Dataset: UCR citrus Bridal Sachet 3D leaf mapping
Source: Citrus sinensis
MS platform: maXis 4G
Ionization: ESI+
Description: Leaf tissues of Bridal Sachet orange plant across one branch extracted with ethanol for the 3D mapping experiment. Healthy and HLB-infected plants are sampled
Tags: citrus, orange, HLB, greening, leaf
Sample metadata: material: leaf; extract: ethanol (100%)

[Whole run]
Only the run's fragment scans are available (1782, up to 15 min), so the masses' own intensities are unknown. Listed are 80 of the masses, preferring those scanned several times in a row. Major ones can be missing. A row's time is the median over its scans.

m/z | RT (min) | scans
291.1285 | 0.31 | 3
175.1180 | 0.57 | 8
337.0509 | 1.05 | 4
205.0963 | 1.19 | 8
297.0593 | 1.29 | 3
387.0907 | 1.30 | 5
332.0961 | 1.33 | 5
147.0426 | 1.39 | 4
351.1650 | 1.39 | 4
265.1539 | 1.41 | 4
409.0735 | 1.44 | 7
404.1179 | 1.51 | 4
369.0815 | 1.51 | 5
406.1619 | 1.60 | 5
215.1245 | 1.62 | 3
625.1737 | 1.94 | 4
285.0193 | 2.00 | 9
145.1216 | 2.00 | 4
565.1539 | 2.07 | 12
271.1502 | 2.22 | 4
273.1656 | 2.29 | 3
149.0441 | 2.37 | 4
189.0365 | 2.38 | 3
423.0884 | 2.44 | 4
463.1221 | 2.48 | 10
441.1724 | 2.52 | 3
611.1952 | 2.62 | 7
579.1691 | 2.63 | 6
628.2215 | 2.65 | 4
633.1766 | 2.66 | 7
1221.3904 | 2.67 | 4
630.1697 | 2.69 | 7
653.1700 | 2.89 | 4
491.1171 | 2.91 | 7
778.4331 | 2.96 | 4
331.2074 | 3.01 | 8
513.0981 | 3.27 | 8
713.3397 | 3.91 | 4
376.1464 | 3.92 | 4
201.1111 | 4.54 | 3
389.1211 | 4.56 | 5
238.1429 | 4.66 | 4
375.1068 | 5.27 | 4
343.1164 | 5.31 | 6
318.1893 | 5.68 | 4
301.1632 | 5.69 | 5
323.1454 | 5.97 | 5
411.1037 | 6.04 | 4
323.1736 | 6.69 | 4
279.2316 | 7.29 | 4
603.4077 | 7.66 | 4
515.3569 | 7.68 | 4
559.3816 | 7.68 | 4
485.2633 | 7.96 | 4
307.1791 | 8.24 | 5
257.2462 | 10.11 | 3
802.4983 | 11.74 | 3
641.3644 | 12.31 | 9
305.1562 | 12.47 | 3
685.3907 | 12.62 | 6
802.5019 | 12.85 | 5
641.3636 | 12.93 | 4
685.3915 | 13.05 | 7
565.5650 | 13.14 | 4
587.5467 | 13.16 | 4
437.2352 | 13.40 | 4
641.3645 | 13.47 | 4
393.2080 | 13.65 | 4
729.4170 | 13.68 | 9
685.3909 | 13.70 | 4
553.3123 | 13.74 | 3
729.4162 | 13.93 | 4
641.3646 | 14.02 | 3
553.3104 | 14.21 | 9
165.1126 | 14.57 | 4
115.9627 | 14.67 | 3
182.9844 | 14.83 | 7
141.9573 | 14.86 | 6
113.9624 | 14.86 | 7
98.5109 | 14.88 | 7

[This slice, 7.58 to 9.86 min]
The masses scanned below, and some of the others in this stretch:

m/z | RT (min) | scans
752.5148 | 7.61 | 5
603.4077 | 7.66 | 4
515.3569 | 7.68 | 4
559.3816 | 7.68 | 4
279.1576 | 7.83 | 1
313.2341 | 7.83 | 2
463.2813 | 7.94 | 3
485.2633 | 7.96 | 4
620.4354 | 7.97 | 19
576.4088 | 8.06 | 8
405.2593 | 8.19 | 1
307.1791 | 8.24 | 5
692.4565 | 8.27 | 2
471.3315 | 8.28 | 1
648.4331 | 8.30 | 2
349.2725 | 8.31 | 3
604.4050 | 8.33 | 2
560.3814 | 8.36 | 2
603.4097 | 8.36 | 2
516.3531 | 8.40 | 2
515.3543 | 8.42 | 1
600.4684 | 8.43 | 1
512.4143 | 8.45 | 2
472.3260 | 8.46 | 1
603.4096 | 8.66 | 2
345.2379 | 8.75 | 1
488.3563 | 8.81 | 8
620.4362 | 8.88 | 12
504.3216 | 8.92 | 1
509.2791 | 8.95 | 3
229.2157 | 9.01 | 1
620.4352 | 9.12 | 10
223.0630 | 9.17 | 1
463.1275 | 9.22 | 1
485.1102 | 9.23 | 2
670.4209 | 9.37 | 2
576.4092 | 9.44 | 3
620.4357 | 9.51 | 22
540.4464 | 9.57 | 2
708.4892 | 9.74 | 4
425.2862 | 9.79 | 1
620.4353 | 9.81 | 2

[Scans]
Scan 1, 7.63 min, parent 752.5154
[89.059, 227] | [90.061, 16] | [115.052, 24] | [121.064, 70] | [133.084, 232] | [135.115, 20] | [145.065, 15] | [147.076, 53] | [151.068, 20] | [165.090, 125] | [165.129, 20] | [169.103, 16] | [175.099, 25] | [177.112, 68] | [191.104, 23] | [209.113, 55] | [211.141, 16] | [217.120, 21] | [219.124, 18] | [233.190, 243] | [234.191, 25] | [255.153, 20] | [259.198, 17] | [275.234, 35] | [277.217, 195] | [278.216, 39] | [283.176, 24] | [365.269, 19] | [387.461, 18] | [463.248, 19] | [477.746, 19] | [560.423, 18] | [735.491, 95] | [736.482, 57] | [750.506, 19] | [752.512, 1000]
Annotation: Ion formula C38H74NO13+; adduct and structure open. Estimated probability 0.99.
Peaks:
  89.059 C4H9O2+
  121.064 C8H9O+
  133.084 C6H13O3+
  135.115 C10H15+
  165.090 C10H13O2+
  175.099 C11H13NO+•
  177.112 C8H17O4+
  233.190 C16H25O+
  275.234 C19H31O+
  365.269 C22H37O4+
  736.482 C37H70NO13+

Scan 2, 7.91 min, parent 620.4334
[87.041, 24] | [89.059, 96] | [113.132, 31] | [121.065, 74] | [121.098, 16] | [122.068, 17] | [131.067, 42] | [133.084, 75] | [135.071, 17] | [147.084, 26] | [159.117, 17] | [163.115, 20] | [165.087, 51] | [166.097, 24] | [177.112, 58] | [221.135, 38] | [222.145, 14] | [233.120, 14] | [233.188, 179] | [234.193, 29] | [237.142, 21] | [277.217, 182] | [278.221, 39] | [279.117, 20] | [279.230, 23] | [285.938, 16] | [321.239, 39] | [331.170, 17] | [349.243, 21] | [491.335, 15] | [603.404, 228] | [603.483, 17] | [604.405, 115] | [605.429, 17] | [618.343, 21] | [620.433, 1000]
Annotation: Ion formula C32H62NO10+; adduct and structure open. Estimated probability 0.99. Class: Benzene and substituted derivatives.
Peaks:
  89.059 C4H9O2+
  113.132 C8H17+
  121.065 C8H9O+
  159.117 C12H15+
  177.112 C8H17O4+
  233.188 C16H25O+
  279.230 C18H31O2+
  321.239 C20H33O3+
  491.335 C29H47O6+
  603.404 C32H59O10+
  604.405 C31H58NO10+
  620.433 C32H62NO10+ (precursor)

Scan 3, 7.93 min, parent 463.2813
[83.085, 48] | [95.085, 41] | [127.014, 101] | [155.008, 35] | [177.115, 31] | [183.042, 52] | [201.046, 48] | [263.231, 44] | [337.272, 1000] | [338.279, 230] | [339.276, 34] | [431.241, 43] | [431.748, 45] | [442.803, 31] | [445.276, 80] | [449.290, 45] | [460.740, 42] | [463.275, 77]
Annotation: C23H44O7P+; most likely C23H43O7P as [M+H]+. No structure assigned. Estimated probability 0.92. Class: Glycerophospholipids.
Peaks:
  83.085 C6H11+
  95.085 C7H11+
  183.042 C5H12O5P+
  337.272 C21H37O3+
  463.275 C23H44O7P+ (precursor)
Possible structures for C23H43O7P [M+H]+ (probability):
  CCCCCC=CCC=CCCCCCCCC(=O)OCC(O)COP(=O)(O)OCC (50%)
  CCCCCC=CCC=CCCCCCCCC(=O)OCC(O)COP(=O)(OC)OC (in silico) (4%)
  CCCCCC=CCC=CCCCCCCCC(=O)OC(CO)COP(=O)(O)OCC (in silico) (3%)
  none of these (43%)

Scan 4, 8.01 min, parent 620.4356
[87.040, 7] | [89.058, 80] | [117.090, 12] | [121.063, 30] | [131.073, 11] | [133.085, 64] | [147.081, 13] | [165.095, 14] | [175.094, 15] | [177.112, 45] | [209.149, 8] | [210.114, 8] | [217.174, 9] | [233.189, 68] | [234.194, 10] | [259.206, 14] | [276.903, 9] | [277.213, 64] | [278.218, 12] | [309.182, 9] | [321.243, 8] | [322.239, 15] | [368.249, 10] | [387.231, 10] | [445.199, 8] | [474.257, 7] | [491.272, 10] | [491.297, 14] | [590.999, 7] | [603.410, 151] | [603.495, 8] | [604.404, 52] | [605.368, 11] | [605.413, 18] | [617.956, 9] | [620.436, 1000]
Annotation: Ion formula C32H62NO10+; adduct and structure open. Estimated probability 0.99. Class: Benzene and substituted derivatives.
Peaks:
  89.058 C4H9O2+
  117.090 C6H13O2+
  133.085 C6H13O3+
  147.081 C10H11O+
  177.112 C8H17O4+
  233.189 C16H25O+
  259.206 C18H27O+
  277.213 C18H29O2+
  309.182 C21H25O2+
  603.410 C32H59O10+
  604.404 C31H58NO10+
  620.436 C32H62NO10+ (precursor)

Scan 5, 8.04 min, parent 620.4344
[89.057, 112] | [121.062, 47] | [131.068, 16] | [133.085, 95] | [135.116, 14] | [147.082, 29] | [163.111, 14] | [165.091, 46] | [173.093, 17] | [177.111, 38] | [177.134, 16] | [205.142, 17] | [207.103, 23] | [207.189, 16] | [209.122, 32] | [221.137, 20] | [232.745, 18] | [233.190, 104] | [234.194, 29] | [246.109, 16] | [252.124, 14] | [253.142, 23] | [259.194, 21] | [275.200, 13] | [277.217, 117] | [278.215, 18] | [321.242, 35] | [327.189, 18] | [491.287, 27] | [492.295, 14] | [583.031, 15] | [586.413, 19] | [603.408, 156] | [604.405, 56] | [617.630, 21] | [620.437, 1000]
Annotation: Ion formula C32H62NO10+; adduct and structure open. Estimated probability 0.99. Class: Benzene and substituted derivatives.
Peaks:
  133.085 C6H13O3+
  135.116 C10H15+
  163.111 C11H15O+
  165.091 C10H13O2+
  177.111 C8H17O4+
  205.142 C10H21O4+
  207.103 C15H13N+•
  221.137 C10H21O5+
  233.190 C16H25O+
  253.142 C14H21O4+
  275.200 C18H27O2+
  321.242 C20H33O3+
  603.408 C32H59O10+
  604.405 C31H58NO10+
  620.437 C32H62NO10+ (precursor)

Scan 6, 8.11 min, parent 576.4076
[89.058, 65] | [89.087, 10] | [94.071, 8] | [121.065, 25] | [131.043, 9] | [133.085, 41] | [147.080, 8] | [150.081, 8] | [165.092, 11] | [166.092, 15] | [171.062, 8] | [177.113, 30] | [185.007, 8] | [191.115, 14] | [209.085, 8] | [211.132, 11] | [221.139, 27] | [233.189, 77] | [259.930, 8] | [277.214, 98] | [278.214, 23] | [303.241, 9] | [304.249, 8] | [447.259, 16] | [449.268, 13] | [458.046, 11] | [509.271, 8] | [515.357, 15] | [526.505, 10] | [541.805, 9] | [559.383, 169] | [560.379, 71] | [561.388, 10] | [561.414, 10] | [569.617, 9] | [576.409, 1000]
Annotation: Ion formula C30H58NO9+; adduct and structure open. Estimated probability 1.00. Class: Benzene and substituted derivatives.
Peaks:
  133.085 C6H13O3+
  147.080 C10H11O+
  185.007 C7H5O6+
  211.132 C12H19O3+
  221.139 C13H19NO2+•
  233.189 C16H25O+
  277.214 C18H29O2+
  304.249 C16H34NO4+
  447.259 C22H39O9+
  515.357 C28H51O8+
  559.383 C30H55O9+
  560.379 C29H54NO9+
  576.409 C30H58NO9+ (precursor)

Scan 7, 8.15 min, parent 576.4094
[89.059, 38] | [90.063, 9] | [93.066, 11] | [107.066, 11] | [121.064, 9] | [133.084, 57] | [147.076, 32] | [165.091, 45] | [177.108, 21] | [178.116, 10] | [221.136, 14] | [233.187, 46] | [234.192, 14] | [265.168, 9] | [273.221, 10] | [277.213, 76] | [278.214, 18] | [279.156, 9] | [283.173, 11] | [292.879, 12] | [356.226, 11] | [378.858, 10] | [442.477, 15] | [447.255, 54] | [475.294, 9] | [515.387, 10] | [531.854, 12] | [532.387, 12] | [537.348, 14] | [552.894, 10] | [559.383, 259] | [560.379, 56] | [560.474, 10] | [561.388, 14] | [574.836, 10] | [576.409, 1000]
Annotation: Ion formula C30H58NO9+; adduct and structure open. Estimated probability 1.00. Class: Benzene and substituted derivatives.
Peaks:
  89.059 C4H9O2+
  165.091 C10H13O2+
  221.136 C10H21O5+
  233.187 C16H25O+
  283.173 C12H27O7+
  356.226 C15H34NO8+
  447.255 C22H39O9+
  559.383 C30H55O9+
  560.379 C29H54NO9+
  576.409 C30H58NO9+ (precursor)

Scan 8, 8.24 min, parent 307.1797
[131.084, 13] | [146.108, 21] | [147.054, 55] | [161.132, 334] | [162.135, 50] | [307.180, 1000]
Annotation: Ion formula C20H23N2O+; adduct and structure open. Estimated probability 1.00. Class: Diazanaphthalenes.
Peaks:
  147.054 C8H7N2O+
  161.132 C12H17+
  307.180 C20H23N2O+ (precursor)

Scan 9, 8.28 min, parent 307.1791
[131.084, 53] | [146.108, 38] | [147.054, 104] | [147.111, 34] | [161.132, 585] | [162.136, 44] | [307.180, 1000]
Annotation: [M+H]+ of Fenazaquin (C20H22N2O); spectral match. CC(C)(C)c1ccc(CCOc2ncnc3ccccc23)cc1 Stereochemistry is not determined.
Peaks:
  131.084 C10H11+
  147.054 C8H7N2O+ (piece *Oc1ncnc2ccccc12)
  161.132 C12H17+ (piece *CCc1ccc(C(C)(C)C)cc1)
  307.180 C20H23N2O+ (precursor)

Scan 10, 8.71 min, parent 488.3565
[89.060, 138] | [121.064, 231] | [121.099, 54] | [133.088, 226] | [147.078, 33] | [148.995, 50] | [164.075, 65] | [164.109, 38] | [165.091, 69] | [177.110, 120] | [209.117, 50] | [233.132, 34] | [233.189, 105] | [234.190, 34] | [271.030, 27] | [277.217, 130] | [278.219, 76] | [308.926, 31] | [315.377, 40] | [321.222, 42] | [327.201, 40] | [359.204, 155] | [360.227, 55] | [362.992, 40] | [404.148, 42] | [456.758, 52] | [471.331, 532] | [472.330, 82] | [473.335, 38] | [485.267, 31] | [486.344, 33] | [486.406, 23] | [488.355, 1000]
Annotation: Ion formula C26H50NO7+; adduct and structure open. Estimated probability 0.99. Class: Benzene and substituted derivatives.
Peaks:
  121.064 C8H9O+
  165.091 C10H13O2+
  209.117 C12H17O3+
  233.132 C18H17+
  233.189 C16H25O+
  359.204 C18H31O7+
  471.331 C26H47O7+
  488.355 C26H50NO7+ (precursor)

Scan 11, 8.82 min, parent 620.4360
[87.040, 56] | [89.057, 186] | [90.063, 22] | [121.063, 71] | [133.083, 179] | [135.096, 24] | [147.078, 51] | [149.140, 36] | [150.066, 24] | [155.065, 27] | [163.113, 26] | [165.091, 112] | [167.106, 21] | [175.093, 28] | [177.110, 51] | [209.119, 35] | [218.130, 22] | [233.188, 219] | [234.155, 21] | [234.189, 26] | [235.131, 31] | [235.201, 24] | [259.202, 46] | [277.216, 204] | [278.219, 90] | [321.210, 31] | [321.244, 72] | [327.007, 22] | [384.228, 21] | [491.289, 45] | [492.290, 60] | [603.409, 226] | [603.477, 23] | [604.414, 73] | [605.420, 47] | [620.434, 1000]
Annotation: Ion formula C32H62NO10+; adduct and structure open. Estimated probability 0.99. Class: Benzene and substituted derivatives.
Peaks:
  121.063 C8H9O+
  150.066 C9H10O2+•
  165.091 C10H13O2+
  167.106 C10H15O2+
  177.110 C8H17O4+
  209.119 C15H15N+•
  233.188 C16H25O+
  235.131 C14H19O3+
  277.216 C18H29O2+
  321.244 C23H31N+•
  603.409 C32H59O10+
  620.434 C32H62NO10+ (precursor)

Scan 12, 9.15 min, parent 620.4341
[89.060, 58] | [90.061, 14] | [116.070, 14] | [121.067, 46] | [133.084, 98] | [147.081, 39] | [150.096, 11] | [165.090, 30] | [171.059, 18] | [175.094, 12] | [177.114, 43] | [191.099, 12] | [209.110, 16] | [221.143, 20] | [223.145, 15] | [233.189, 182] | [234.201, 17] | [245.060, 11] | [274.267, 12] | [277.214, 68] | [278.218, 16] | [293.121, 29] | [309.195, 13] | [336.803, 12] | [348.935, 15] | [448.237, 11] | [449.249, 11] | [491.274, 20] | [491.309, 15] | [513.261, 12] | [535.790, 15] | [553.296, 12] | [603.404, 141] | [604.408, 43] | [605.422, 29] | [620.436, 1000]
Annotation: Ion formula C32H62NO10+; adduct and structure open. Estimated probability 0.99. Class: Benzene and substituted derivatives.
Peaks:
  89.060 C4H9O2+
  133.084 C6H13O3+
  165.090 C10H13O2+
  177.114 C11H15NO+•
  233.189 C16H25O+
  277.214 C18H29O2+
  293.121 C12H21O8+
  603.404 C32H59O10+
  620.436 C32H62NO10+ (precursor)

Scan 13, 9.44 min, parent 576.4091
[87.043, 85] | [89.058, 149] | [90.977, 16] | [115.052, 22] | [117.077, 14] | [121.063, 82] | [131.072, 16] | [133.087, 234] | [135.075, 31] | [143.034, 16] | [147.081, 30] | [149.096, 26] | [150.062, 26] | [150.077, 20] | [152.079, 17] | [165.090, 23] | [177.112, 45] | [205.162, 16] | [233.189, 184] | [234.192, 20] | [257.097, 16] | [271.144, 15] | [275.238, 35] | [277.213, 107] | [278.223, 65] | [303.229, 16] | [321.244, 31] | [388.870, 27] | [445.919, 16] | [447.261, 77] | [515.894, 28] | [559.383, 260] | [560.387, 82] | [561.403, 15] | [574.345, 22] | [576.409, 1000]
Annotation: Ion formula C30H58NO9+; adduct and structure open. Estimated probability 0.99.
Peaks:
  87.043 C4H7O2+
  89.058 C4H9O2+
  143.034 C6H7O4+
  149.096 C10H13O+
  165.090 C10H13O2+
  177.112 C8H17O4+
  233.189 C16H25O+
  278.223 C18H30O2+•
  303.229 C20H31O2+
  559.383 C30H55O9+
  576.409 C30H58NO9+ (precursor)

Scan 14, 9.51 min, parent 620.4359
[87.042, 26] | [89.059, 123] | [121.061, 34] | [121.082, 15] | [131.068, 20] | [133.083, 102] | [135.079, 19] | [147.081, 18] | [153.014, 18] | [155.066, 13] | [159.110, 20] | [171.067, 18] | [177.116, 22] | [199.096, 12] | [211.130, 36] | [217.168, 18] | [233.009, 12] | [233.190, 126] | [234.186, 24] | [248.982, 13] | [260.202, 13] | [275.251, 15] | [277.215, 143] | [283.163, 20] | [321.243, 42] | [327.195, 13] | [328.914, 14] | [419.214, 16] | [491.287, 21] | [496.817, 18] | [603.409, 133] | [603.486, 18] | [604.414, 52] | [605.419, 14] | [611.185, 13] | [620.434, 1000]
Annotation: Ion formula C32H62NO10+; adduct and structure open. Estimated probability 0.99.
Peaks:
  89.059 C4H9O2+
  135.079 C9H11O+
  147.081 C10H11O+
  171.067 C11H9NO+•
  199.096 C10H15O4+
  233.190 C16H25O+
  277.215 C18H29O2+
  321.243 C23H31N+•
  327.195 C21H27O3+
  419.214 C19H33NO9+•
  603.409 C32H59O10+
  620.434 C32H62NO10+ (precursor)

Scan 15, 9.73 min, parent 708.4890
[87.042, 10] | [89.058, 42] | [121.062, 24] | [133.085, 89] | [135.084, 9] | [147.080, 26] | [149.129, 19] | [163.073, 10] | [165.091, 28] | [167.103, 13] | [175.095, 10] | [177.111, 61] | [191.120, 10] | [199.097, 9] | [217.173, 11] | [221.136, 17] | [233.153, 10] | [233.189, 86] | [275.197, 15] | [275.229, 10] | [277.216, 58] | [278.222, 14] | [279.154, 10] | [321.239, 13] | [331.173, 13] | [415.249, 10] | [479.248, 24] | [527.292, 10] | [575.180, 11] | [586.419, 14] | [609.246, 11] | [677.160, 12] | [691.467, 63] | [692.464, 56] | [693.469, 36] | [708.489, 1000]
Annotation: C36H70NO12+; most likely C36H66O12 as [M+NH4]+. No structure assigned. Estimated probability 0.93.
Peaks:
  89.058 C4H9O2+
  133.085 C6H13O3+
  147.080 C10H11O+
  165.091 C10H13O2+
  175.095 C8H15O4+
  177.111 C8H17O4+
  199.097 C10H15O4+
  221.136 C10H21O5+
  233.153 C15H21O2+
  233.189 C16H25O+
  277.216 C18H29O2+
  278.222 C18H30O2+•
  321.239 C20H33O3+
  331.173 C16H27O7+
  415.249 C18H39O10+
  479.248 C22H39O11+
  708.489 C36H70NO12+ (precursor)
Possible structures for C36H66O12 [M+NH4]+ (probability):
  Octoxynol-11, CC(C)(C)CC(C)(C)c1ccc(OCCOCCOCCOCCOCCOCCOCCOCCOCCOCCOCCO)cc1 (51%)
  CCCCCCCCc1ccc(OCCOCCOCCOCCOCCOCCOCCOCCOCCOCCOCCO)cc1 (11%)
  none of these (38%)

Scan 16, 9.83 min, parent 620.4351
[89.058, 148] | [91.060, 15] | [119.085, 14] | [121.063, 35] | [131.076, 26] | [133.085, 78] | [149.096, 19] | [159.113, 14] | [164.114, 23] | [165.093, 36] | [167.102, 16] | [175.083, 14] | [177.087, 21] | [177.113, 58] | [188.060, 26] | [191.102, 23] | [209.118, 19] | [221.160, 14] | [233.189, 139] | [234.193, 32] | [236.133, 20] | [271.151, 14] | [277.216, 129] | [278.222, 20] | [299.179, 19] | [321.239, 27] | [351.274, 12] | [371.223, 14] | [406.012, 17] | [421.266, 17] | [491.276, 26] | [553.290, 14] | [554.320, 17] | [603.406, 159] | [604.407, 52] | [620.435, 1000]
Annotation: Ion formula C32H62NO10+; adduct and structure open. Estimated probability 0.91. Class: Phenol ethers.
Peaks:
  119.085 C9H11+
  121.063 C8H9O+
  133.085 C6H13O3+
  149.096 C10H13O+
  177.113 C11H15NO+•
  209.118 C12H17O3+
  233.189 C16H25O+
  271.151 C14H23O5+
  277.216 C18H29O2+
  299.179 C23H23+
  321.239 C20H33O3+
  351.274 C18H39O6+
  603.406 C32H59O10+
  620.435 C32H62NO10+ (precursor)

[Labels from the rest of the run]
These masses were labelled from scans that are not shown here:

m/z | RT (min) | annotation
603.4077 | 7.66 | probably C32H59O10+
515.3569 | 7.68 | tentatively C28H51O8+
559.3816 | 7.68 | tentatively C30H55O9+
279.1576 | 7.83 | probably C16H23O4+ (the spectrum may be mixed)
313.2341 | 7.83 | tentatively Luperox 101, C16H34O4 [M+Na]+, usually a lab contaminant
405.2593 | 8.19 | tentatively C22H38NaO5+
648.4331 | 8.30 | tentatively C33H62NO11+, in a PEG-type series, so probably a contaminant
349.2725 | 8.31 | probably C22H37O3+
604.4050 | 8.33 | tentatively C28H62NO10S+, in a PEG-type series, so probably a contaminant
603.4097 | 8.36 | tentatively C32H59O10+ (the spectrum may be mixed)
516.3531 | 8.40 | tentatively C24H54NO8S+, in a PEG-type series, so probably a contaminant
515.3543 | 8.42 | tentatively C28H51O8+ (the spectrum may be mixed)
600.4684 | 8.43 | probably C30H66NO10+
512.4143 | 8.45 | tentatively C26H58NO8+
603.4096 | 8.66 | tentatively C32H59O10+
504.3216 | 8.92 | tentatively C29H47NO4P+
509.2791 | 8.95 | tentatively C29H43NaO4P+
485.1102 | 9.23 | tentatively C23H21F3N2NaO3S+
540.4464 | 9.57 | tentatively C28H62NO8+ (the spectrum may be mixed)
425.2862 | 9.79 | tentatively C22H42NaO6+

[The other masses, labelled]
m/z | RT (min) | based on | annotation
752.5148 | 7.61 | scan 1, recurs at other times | C38H74NO13+ (perhaps background, or a peak's tail)
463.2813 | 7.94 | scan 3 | probably C23H43O7P [M+H]+
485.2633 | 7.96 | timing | probably [M+Na]+ of the molecule that gives 463.2813 (C23H43O7P)
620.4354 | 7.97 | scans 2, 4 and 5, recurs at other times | C32H62NO10+ (perhaps background, or a peak's tail)
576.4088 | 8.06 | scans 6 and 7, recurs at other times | C30H58NO9+ (perhaps background, or a peak's tail)
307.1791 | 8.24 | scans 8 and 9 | putatively Fenazaquin, C20H22N2O [M+H]+
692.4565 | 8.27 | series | likely an ethoxylated polymer, one of a series with steps of C2H4O
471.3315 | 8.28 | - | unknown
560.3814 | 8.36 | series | likely an ethoxylated polymer, one of a series with steps of C2H4O
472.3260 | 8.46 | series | likely an ethoxylated polymer, one of a series with steps of C2H4O
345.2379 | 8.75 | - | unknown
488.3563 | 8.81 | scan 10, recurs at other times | C26H50NO7+ (perhaps background, or a peak's tail)
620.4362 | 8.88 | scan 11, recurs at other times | C32H62NO10+ (perhaps background, or a peak's tail)
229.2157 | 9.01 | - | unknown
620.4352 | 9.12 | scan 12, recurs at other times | C32H62NO10+ (perhaps background, or a peak's tail)
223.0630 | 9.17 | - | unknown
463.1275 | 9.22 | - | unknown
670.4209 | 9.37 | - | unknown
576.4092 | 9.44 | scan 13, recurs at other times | C30H58NO9+ (perhaps background, or a peak's tail)
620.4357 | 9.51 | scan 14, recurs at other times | C32H62NO10+ (perhaps background, or a peak's tail)
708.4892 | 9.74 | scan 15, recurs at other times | probably C36H66O12 [M+NH4]+ (perhaps background, or a peak's tail)
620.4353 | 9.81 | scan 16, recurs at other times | C32H62NO10+ (perhaps background, or a peak's tail)

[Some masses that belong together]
- At 7.94 min, 2 masses probably come from one molecule, C23H43O7P: 463.2813 [M+H]+ and 485.2633 [M+Na]+.